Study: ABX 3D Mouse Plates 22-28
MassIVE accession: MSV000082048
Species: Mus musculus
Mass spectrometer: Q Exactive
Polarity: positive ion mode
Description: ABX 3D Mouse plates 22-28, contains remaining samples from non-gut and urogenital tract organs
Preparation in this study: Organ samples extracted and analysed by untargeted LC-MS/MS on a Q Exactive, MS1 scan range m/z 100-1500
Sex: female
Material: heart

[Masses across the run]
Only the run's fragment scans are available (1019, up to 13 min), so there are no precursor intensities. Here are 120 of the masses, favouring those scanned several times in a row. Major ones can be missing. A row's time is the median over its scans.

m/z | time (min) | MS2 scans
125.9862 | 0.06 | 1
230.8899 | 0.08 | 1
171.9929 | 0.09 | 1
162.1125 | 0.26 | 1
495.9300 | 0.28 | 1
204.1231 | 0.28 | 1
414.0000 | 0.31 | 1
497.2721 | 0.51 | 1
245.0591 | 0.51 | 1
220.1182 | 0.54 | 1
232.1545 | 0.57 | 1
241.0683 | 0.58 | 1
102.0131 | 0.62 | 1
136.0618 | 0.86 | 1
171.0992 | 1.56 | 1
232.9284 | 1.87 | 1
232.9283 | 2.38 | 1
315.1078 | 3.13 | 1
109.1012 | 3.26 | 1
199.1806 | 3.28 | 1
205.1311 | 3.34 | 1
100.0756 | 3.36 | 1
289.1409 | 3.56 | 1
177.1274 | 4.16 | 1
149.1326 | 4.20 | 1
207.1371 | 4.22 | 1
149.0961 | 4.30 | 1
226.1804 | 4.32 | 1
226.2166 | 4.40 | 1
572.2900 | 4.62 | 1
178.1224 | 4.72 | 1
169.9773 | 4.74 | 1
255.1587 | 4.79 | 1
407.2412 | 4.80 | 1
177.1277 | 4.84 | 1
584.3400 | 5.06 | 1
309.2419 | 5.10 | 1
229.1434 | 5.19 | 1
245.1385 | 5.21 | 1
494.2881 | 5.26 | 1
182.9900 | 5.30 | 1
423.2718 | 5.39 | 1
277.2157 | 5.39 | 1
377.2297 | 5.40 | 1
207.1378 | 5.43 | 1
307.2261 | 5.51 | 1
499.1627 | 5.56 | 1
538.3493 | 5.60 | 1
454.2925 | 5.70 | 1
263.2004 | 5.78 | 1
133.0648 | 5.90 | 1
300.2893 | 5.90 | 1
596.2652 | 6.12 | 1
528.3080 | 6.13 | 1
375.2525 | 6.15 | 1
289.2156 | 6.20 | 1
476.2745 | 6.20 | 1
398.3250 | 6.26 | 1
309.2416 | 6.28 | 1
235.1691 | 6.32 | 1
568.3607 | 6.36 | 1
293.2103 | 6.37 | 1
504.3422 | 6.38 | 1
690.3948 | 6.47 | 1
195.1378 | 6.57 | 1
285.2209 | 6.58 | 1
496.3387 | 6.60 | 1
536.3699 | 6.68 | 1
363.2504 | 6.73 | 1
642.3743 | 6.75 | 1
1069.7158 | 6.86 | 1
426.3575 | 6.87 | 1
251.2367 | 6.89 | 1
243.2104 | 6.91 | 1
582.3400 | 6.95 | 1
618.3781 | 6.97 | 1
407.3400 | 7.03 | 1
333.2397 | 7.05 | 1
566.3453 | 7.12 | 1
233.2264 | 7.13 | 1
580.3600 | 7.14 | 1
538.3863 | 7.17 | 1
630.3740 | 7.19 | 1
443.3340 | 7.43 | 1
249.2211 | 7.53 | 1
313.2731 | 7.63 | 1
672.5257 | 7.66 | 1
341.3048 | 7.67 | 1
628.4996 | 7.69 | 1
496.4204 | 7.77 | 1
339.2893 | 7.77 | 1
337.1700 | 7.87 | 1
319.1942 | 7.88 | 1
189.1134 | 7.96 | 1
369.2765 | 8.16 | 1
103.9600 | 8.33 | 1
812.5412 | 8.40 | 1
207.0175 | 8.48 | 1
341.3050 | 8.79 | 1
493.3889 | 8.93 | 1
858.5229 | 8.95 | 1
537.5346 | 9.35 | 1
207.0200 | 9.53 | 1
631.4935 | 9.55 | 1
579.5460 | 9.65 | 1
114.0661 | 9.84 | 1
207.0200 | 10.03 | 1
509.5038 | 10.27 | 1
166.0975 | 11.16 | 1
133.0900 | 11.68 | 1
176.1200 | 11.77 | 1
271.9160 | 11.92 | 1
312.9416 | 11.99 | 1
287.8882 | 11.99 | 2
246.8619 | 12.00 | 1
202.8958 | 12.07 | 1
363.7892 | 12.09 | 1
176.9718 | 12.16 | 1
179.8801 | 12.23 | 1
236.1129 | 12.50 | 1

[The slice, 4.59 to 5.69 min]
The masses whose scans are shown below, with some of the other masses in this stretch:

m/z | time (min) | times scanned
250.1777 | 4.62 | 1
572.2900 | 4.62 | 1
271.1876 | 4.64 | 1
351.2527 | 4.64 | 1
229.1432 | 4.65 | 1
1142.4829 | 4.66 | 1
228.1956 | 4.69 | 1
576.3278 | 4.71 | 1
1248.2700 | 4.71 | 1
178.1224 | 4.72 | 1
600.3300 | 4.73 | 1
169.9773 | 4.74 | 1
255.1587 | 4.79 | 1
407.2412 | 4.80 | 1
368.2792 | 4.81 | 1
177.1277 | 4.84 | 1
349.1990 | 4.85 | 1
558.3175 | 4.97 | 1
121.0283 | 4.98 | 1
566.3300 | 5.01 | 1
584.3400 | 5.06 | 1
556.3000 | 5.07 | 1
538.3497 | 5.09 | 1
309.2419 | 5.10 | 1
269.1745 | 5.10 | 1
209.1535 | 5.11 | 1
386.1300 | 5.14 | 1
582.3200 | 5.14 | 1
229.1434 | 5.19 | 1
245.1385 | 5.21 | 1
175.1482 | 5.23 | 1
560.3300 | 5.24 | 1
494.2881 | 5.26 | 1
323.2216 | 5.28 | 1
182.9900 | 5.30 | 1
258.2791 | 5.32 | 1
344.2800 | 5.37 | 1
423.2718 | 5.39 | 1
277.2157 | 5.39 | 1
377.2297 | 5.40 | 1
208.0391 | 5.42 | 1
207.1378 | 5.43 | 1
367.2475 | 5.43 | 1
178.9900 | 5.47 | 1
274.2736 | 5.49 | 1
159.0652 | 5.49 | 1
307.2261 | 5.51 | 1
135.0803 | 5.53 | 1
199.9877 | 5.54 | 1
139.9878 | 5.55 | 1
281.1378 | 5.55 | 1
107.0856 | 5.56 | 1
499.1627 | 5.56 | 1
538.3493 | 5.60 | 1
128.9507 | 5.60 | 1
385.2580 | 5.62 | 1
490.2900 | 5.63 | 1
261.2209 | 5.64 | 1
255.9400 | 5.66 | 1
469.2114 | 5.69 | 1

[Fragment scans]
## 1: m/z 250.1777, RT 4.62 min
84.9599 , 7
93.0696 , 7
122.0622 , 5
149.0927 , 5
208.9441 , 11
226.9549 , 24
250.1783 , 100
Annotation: Likely inorganic or metal-containing ion. A better scan would help confirm this.

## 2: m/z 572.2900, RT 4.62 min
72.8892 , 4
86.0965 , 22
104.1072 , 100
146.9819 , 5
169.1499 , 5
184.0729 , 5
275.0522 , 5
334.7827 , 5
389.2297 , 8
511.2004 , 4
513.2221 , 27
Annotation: Fragments with one fitting formula: 104.1072 C5H14NO+, 86.0965 C5H12N+. Commonly read as 104.1072 (choline), though other structures fit. Formula: undetermined. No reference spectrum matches.

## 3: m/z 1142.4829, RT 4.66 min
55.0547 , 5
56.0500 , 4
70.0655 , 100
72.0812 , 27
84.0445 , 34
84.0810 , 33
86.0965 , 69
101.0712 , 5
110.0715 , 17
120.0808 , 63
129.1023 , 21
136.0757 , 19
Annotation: Fragments with one fitting formula: 136.0757 C8H10NO+, 129.1023 C6H13N2O+, 120.0808 C8H10N+, 110.0715 C5H8N3+, 86.0965 C5H12N+, 84.0810 C5H10N+, 84.0445 C4H6NO+, 72.0812 C4H10N+, 70.0655 C4H8N+, 55.0547 C4H7+. Commonly read as 136.0757 (tyrosine immonium), 120.0808 (phenylalanine immonium), 110.0715 (histidine immonium), though other structures fit. Formula: undetermined. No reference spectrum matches.

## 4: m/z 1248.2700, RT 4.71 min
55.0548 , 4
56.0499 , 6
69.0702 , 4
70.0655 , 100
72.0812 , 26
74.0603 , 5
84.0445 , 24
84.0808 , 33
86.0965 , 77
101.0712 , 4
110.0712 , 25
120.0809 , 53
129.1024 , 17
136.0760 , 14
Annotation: Fragments with one fitting formula: 136.0760 C8H10NO+, 129.1024 C6H13N2O+, 120.0809 C8H10N+, 110.0712 C5H8N3+, 86.0965 C5H12N+, 84.0808 C5H10N+, 84.0445 C4H6NO+, 72.0812 C4H10N+, 70.0655 C4H8N+, 56.0499 C3H6N+. Commonly read as 120.0809 (phenylalanine immonium), 110.0712 (histidine immonium), 86.0965 (leucine or isoleucine immonium), though other structures fit. Formula: undetermined. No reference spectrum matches.

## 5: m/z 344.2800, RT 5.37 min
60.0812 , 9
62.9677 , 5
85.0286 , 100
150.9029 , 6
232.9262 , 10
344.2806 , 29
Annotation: The ion is C19H38NO4+.
Peak formulas, by exact mass: m/z 60.0812 C3H10N+; m/z 85.0286 C4H5O2+; m/z 344.2806 C19H38NO4+ (precursor)

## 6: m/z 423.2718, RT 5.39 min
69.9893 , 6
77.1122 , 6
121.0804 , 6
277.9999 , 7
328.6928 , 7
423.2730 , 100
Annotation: Tentative composition C22H40NaO6+. A better scan would help confirm this.

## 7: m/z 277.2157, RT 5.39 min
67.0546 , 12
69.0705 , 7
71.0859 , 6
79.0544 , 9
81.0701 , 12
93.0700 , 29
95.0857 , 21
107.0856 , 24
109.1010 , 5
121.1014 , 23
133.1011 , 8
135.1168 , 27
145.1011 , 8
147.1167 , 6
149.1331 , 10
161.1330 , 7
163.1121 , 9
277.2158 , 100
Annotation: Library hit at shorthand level: FA 18:3;O | C18H30O3 | [M+H-H2O]+. Class: fatty acid.
Peak formulas, by exact mass: m/z 67.0546 C5H7+; m/z 69.0705 C5H9+; m/z 79.0544 C6H7+ (loss of C12H22O2); m/z 81.0701 C6H9+ (loss of C12H20O2); m/z 93.0700 C7H9+ (loss of C11H20O2); m/z 95.0857 C7H11+ (loss of C11H18O2); m/z 107.0856 C8H11+ (loss of C10H18O2); m/z 109.1010 C8H13+ (loss of C10H16O2); m/z 121.1014 C9H13+ (loss of C9H16O2); m/z 133.1011 C10H13+ (loss of C8H16O2); m/z 135.1168 C10H15+ (loss of C8H14O2); m/z 145.1011 C11H13+ (loss of C7H16O2); m/z 147.1167 C11H15+ (loss of C7H14O2); m/z 149.1331 C11H17+ (loss of C7H12O2); m/z 161.1330 C12H17+ (loss of C6H12O2); m/z 163.1121 C11H15O+ (loss of C7H14O); m/z 277.2158 C18H29O2+ (precursor)

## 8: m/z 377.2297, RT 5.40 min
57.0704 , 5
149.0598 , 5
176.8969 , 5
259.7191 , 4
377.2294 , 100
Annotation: Tentative composition C20H34NaO5+.
Structure candidates for C20H34O5 [M+Na]+, most likely first: CC(C)C(CC=C1CC(CO)(COC(=O)C(C)(C)C)OC1=O)C(C)C 0.23; not listed 0.77
Peak formulas, by exact mass: m/z 57.0704 C4H9+; m/z 149.0598 C9H9O2+; m/z 377.2294 C20H34NaO5+ (precursor)

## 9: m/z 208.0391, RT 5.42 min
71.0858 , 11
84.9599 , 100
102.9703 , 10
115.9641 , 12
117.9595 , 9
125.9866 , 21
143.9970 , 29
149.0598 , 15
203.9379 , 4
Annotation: Likely inorganic or metal-containing ion.

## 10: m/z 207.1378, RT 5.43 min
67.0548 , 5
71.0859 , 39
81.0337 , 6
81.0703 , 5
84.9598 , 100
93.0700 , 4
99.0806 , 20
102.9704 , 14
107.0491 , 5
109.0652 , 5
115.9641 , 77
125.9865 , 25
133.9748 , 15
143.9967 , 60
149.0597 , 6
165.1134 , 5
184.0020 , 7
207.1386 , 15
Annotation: Tentative composition C13H19O2+. A better scan would help confirm this. Much of the strong signal is not assigned to this ion.

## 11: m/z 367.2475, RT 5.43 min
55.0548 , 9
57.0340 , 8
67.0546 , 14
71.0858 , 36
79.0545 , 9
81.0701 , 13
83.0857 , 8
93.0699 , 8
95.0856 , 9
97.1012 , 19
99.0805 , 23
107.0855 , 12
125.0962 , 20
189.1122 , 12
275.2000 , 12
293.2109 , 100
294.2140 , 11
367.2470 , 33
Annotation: The ion is C21H35O5+.
Peak formulas, by exact mass: m/z 55.0548 C4H7+; m/z 57.0340 C3H5O+; m/z 67.0546 C5H7+; m/z 71.0858 C5H11+; m/z 79.0545 C6H7+; m/z 81.0701 C6H9+; m/z 83.0857 C6H11+; m/z 93.0699 C7H9+; m/z 95.0856 C7H11+; m/z 97.1012 C7H13+; m/z 99.0805 C6H11O+; m/z 107.0855 C8H11+; m/z 125.0962 C8H13O+; m/z 189.1122 C9H17O4+ (loss of C12H18O); m/z 275.2000 C18H27O2+ (loss of C3H8O3); m/z 293.2109 C18H29O3+ (loss of C3H6O2); m/z 367.2470 C21H35O5+ (precursor)

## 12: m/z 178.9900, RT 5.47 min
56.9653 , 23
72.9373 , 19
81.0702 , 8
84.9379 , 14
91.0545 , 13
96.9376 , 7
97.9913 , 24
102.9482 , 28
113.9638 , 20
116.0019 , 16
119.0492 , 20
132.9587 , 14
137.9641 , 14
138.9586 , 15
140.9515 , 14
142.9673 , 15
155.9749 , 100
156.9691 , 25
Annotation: Likely inorganic or metal-containing ion.

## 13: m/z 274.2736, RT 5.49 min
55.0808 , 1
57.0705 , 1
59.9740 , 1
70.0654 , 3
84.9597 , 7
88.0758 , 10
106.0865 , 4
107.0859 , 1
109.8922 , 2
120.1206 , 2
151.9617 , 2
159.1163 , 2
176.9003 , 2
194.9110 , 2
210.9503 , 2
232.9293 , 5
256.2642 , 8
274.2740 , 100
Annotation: The ion is C16H36NO2+.

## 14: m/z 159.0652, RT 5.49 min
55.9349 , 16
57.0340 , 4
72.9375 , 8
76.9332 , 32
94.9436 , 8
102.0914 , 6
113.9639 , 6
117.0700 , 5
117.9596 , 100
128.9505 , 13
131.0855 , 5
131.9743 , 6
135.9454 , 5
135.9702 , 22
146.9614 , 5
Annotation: C7H11O4+; most likely C7H10O4 as [M+H]+. No structure assigned. Much of the strong signal is not assigned to this ion.

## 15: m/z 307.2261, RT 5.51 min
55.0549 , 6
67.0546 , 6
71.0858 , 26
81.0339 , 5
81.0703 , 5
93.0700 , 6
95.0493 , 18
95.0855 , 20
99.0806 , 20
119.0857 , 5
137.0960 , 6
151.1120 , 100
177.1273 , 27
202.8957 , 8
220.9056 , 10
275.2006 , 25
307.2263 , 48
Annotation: Tentative composition C19H31O3+.
Peak formulas, by exact mass: m/z 55.0549 C4H7+; m/z 67.0546 C5H7+; m/z 71.0858 C5H11+; m/z 81.0339 C5H5O+; m/z 81.0703 C6H9+; m/z 93.0700 C7H9+; m/z 95.0493 C6H7O+; m/z 95.0855 C7H11+; m/z 99.0806 C6H11O+; m/z 119.0857 C9H11+ (loss of C10H20O3); m/z 137.0960 C9H13O+ (loss of C10H18O2); m/z 151.1120 C10H15O+ (loss of C9H16O2); m/z 177.1273 C12H17O+ (loss of C7H14O2); m/z 275.2006 C18H27O2+ (loss of CH4O); m/z 307.2263 C19H31O3+ (precursor)

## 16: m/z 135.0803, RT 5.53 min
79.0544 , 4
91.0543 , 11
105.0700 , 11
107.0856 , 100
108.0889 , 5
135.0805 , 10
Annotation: The ion is C9H11O+. Class: Benzene and substituted derivatives.
Peak formulas, by exact mass: m/z 79.0544 C6H7+ (loss of C3H4O); m/z 91.0543 C7H7+ (loss of C2H4O); m/z 105.0700 C8H9+ (loss of CH2O); m/z 107.0856 C8H11+ (loss of CO); m/z 135.0805 C9H11O+ (precursor)

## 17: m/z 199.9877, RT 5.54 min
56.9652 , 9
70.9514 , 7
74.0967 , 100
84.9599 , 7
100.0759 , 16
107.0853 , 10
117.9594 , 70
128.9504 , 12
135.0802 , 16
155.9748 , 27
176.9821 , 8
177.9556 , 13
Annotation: Likely inorganic or metal-containing ion. A better scan would help confirm this.

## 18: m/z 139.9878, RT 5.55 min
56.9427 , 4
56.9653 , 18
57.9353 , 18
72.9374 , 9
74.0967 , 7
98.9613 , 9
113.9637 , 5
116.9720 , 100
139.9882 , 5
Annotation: Likely inorganic or metal-containing ion.

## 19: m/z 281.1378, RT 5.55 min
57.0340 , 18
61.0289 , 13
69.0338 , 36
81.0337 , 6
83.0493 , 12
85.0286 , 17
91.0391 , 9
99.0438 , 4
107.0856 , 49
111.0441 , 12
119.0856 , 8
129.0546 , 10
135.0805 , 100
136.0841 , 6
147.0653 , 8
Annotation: The ion is C15H21O5+.
Structure candidates for C15H22O6 [M+H-H2O]+, most likely first: Cc1ccc(C2OC(CO)C(O)C(C(O)CO)O2)cc1C 0.27; Cc1ccc(C2OCC(O)C(C(O)C(O)CO)O2)cc1C 0.09; Cc1ccc(C2OCC(O)C(C(O)C(O)CO)O2)c(C)c1 0.07; not listed 0.57
Peak formulas, by exact mass: m/z 57.0340 C3H5O+; m/z 61.0289 C2H5O2+; m/z 69.0338 C4H5O+; m/z 81.0337 C5H5O+; m/z 83.0493 C5H7O+ (loss of C10H14O4); m/z 85.0286 C4H5O2+ (loss of C11H16O3); m/z 91.0391 C3H7O3+ (loss of C12H14O2); m/z 99.0438 C5H7O2+ (loss of C10H14O3); m/z 107.0856 C8H11+ (loss of C7H10O5); m/z 111.0441 C6H7O2+ (loss of C9H14O3); m/z 119.0856 C9H11+ (loss of C6H10O5); m/z 129.0546 C6H9O3+ (loss of C9H12O2); m/z 135.0805 C9H11O+ (loss of C6H10O4); m/z 147.0653 C6H11O4+ (loss of C9H10O)

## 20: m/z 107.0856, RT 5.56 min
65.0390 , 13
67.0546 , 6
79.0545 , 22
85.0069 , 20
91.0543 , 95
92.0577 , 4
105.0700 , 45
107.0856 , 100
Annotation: The ion is C8H11+.
Peak formulas, by exact mass: m/z 65.0390 C5H5+ (loss of C3H6); m/z 67.0546 C5H7+ (loss of C3H4); m/z 79.0545 C6H7+ (loss of C2H4); m/z 91.0543 C7H7+ (loss of CH4); m/z 107.0856 C8H11+ (precursor)

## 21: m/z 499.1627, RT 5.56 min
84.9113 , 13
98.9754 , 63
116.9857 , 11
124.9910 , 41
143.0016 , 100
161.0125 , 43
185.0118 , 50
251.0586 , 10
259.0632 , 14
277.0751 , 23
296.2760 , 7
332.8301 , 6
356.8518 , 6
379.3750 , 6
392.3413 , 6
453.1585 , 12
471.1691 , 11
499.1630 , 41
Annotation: Neutral losses: CO to 471.1691, CH2O2 to 453.1585. Formula: undetermined. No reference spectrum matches.

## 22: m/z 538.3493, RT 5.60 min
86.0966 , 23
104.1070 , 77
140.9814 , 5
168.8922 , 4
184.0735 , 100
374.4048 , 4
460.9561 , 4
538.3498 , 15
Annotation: [M+H]+ of LPC 18:1;O, C26H52NO8P.
Peak formulas, by exact mass: m/z 86.0966 C5H12N+; m/z 104.1070 C5H14NO+; m/z 184.0735 C5H15NO4P+; m/z 538.3498 C26H53NO8P+ (precursor)

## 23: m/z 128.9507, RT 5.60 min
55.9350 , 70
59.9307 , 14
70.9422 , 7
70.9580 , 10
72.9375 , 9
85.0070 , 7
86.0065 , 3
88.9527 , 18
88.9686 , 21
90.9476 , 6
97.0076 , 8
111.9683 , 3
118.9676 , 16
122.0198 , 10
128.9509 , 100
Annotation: Likely inorganic or metal-containing ion.

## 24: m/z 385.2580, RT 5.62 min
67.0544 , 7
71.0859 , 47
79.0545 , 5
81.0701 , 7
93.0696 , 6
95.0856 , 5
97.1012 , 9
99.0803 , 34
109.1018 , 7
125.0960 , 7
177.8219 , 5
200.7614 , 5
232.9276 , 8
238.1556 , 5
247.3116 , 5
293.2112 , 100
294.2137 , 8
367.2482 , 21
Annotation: A weak lead: MG 18:3;O2, C21H36O6, [M+H]+.
Peak formulas, by exact mass: m/z 67.0544 C5H7+; m/z 71.0859 C5H11+; m/z 79.0545 C6H7+; m/z 81.0701 C6H9+; m/z 93.0696 C7H9+; m/z 95.0856 C7H11+; m/z 97.1012 C7H13+; m/z 99.0803 C6H11O+; m/z 109.1018 C8H13+; m/z 125.0960 C8H13O+; m/z 293.2112 C18H29O3+ (loss of C3H8O3); m/z 367.2482 C21H35O5+ (loss of H2O)

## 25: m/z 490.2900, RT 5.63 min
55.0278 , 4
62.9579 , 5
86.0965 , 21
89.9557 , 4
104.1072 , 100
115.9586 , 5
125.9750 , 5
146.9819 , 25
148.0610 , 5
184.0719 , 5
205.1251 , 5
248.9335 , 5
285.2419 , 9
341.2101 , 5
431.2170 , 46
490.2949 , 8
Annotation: Lipid LPC 14:0 (C22H46NO7P, [M+Na]+), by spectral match. Branching and the place of the chain on the backbone are not determined. Compound class: lysophosphatidylcholine.
Peak formulas, by exact mass: m/z 86.0965 C5H12N+; m/z 104.1072 C5H14NO+; m/z 146.9819 C2H5NaO4P+; m/z 285.2419 C17H33O3+; m/z 431.2170 C19H37NaO7P+ (loss of C3H9N); m/z 490.2949 C22H46NNaO7P+ (precursor)

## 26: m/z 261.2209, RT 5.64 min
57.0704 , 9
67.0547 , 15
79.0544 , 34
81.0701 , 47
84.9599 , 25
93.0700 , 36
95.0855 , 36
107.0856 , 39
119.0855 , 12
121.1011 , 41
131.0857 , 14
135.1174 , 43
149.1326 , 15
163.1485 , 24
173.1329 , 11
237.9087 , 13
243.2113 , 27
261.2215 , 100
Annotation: The ion is C18H29O+.
Peak formulas, by exact mass: m/z 57.0704 C4H9+; m/z 67.0547 C5H7+ (loss of C13H22O); m/z 79.0544 C6H7+ (loss of C12H22O); m/z 81.0701 C6H9+ (loss of C12H20O); m/z 93.0700 C7H9+ (loss of C11H20O); m/z 95.0855 C7H11+ (loss of C11H18O); m/z 107.0856 C8H11+ (loss of C10H18O); m/z 119.0855 C9H11+ (loss of C9H18O); m/z 121.1011 C9H13+ (loss of C9H16O); m/z 131.0857 C10H11+ (loss of C8H18O); m/z 135.1174 C10H15+ (loss of C8H14O); m/z 149.1326 C11H17+ (loss of C7H12O); m/z 163.1485 C12H19+ (loss of C6H10O); m/z 173.1329 C13H17+ (loss of C5H12O); m/z 243.2113 C18H27+ (loss of H2O); m/z 261.2215 C18H29O+ (precursor)

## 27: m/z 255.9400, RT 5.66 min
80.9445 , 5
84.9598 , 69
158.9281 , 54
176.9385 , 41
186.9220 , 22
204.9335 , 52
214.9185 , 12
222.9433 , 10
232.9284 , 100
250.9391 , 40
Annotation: Likely inorganic or metal-containing ion.

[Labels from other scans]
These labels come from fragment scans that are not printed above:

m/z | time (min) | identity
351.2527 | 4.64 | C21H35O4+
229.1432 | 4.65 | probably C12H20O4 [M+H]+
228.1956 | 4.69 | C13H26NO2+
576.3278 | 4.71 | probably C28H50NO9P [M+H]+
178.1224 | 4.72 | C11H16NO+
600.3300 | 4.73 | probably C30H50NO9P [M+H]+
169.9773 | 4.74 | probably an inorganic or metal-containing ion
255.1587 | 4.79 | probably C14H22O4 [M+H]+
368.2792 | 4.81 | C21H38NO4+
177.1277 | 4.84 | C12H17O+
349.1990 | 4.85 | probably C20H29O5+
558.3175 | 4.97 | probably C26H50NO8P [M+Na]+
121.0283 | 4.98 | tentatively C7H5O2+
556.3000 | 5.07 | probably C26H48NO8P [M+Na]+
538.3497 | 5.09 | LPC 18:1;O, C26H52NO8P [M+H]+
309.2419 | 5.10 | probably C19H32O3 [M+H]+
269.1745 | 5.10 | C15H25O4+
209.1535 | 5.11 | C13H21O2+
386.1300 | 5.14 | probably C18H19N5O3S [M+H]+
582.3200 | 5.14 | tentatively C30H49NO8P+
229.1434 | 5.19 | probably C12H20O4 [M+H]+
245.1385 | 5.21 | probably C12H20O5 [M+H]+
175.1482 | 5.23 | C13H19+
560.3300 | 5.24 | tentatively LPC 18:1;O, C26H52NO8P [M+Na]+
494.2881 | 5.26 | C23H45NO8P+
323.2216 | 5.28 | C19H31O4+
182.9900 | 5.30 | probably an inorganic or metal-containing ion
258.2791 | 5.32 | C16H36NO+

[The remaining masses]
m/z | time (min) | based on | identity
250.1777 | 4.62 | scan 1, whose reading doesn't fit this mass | unassigned
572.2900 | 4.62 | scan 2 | unassigned
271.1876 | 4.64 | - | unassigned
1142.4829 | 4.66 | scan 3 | unassigned
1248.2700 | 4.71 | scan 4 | unassigned
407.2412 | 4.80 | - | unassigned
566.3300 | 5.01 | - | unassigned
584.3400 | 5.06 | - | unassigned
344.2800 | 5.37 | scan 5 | C19H38NO4+
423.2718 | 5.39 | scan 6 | tentatively C22H40NaO6+
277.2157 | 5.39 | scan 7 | putatively FA 18:3;O, C18H30O3 [M+H-H2O]+
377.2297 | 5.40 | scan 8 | tentatively C20H34NaO5+
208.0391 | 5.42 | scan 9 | probably an inorganic or metal-containing ion
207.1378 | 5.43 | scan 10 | tentatively C13H19O2+ (the spectrum may be mixed)
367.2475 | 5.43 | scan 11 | C21H35O5+
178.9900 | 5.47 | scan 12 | probably an inorganic or metal-containing ion
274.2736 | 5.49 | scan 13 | probably C16H36NO2+
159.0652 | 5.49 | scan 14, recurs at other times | probably C7H10O4 [M+H]+ (the spectrum may be mixed) (perhaps background, or a peak's tail)
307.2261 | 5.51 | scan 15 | tentatively C19H31O3+
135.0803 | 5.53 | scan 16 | C9H11O+
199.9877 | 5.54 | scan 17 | probably an inorganic or metal-containing ion
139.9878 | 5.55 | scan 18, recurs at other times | probably an inorganic or metal-containing ion (perhaps background, or a peak's tail)
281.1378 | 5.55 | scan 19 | C15H21O5+
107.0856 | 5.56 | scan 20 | C8H11+
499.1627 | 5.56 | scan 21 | unassigned
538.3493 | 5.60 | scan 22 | LPC 18:1;O, C26H52NO8P [M+H]+
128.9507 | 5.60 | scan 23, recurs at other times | probably an inorganic or metal-containing ion (perhaps background, or a peak's tail)
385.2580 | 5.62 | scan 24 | tentatively MG 18:3;O2, C21H36O6 [M+H]+
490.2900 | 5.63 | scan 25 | putatively LPC 14:0, C22H46NO7P [M+Na]+
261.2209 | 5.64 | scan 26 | C18H29O+
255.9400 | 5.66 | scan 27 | probably an inorganic or metal-containing ion
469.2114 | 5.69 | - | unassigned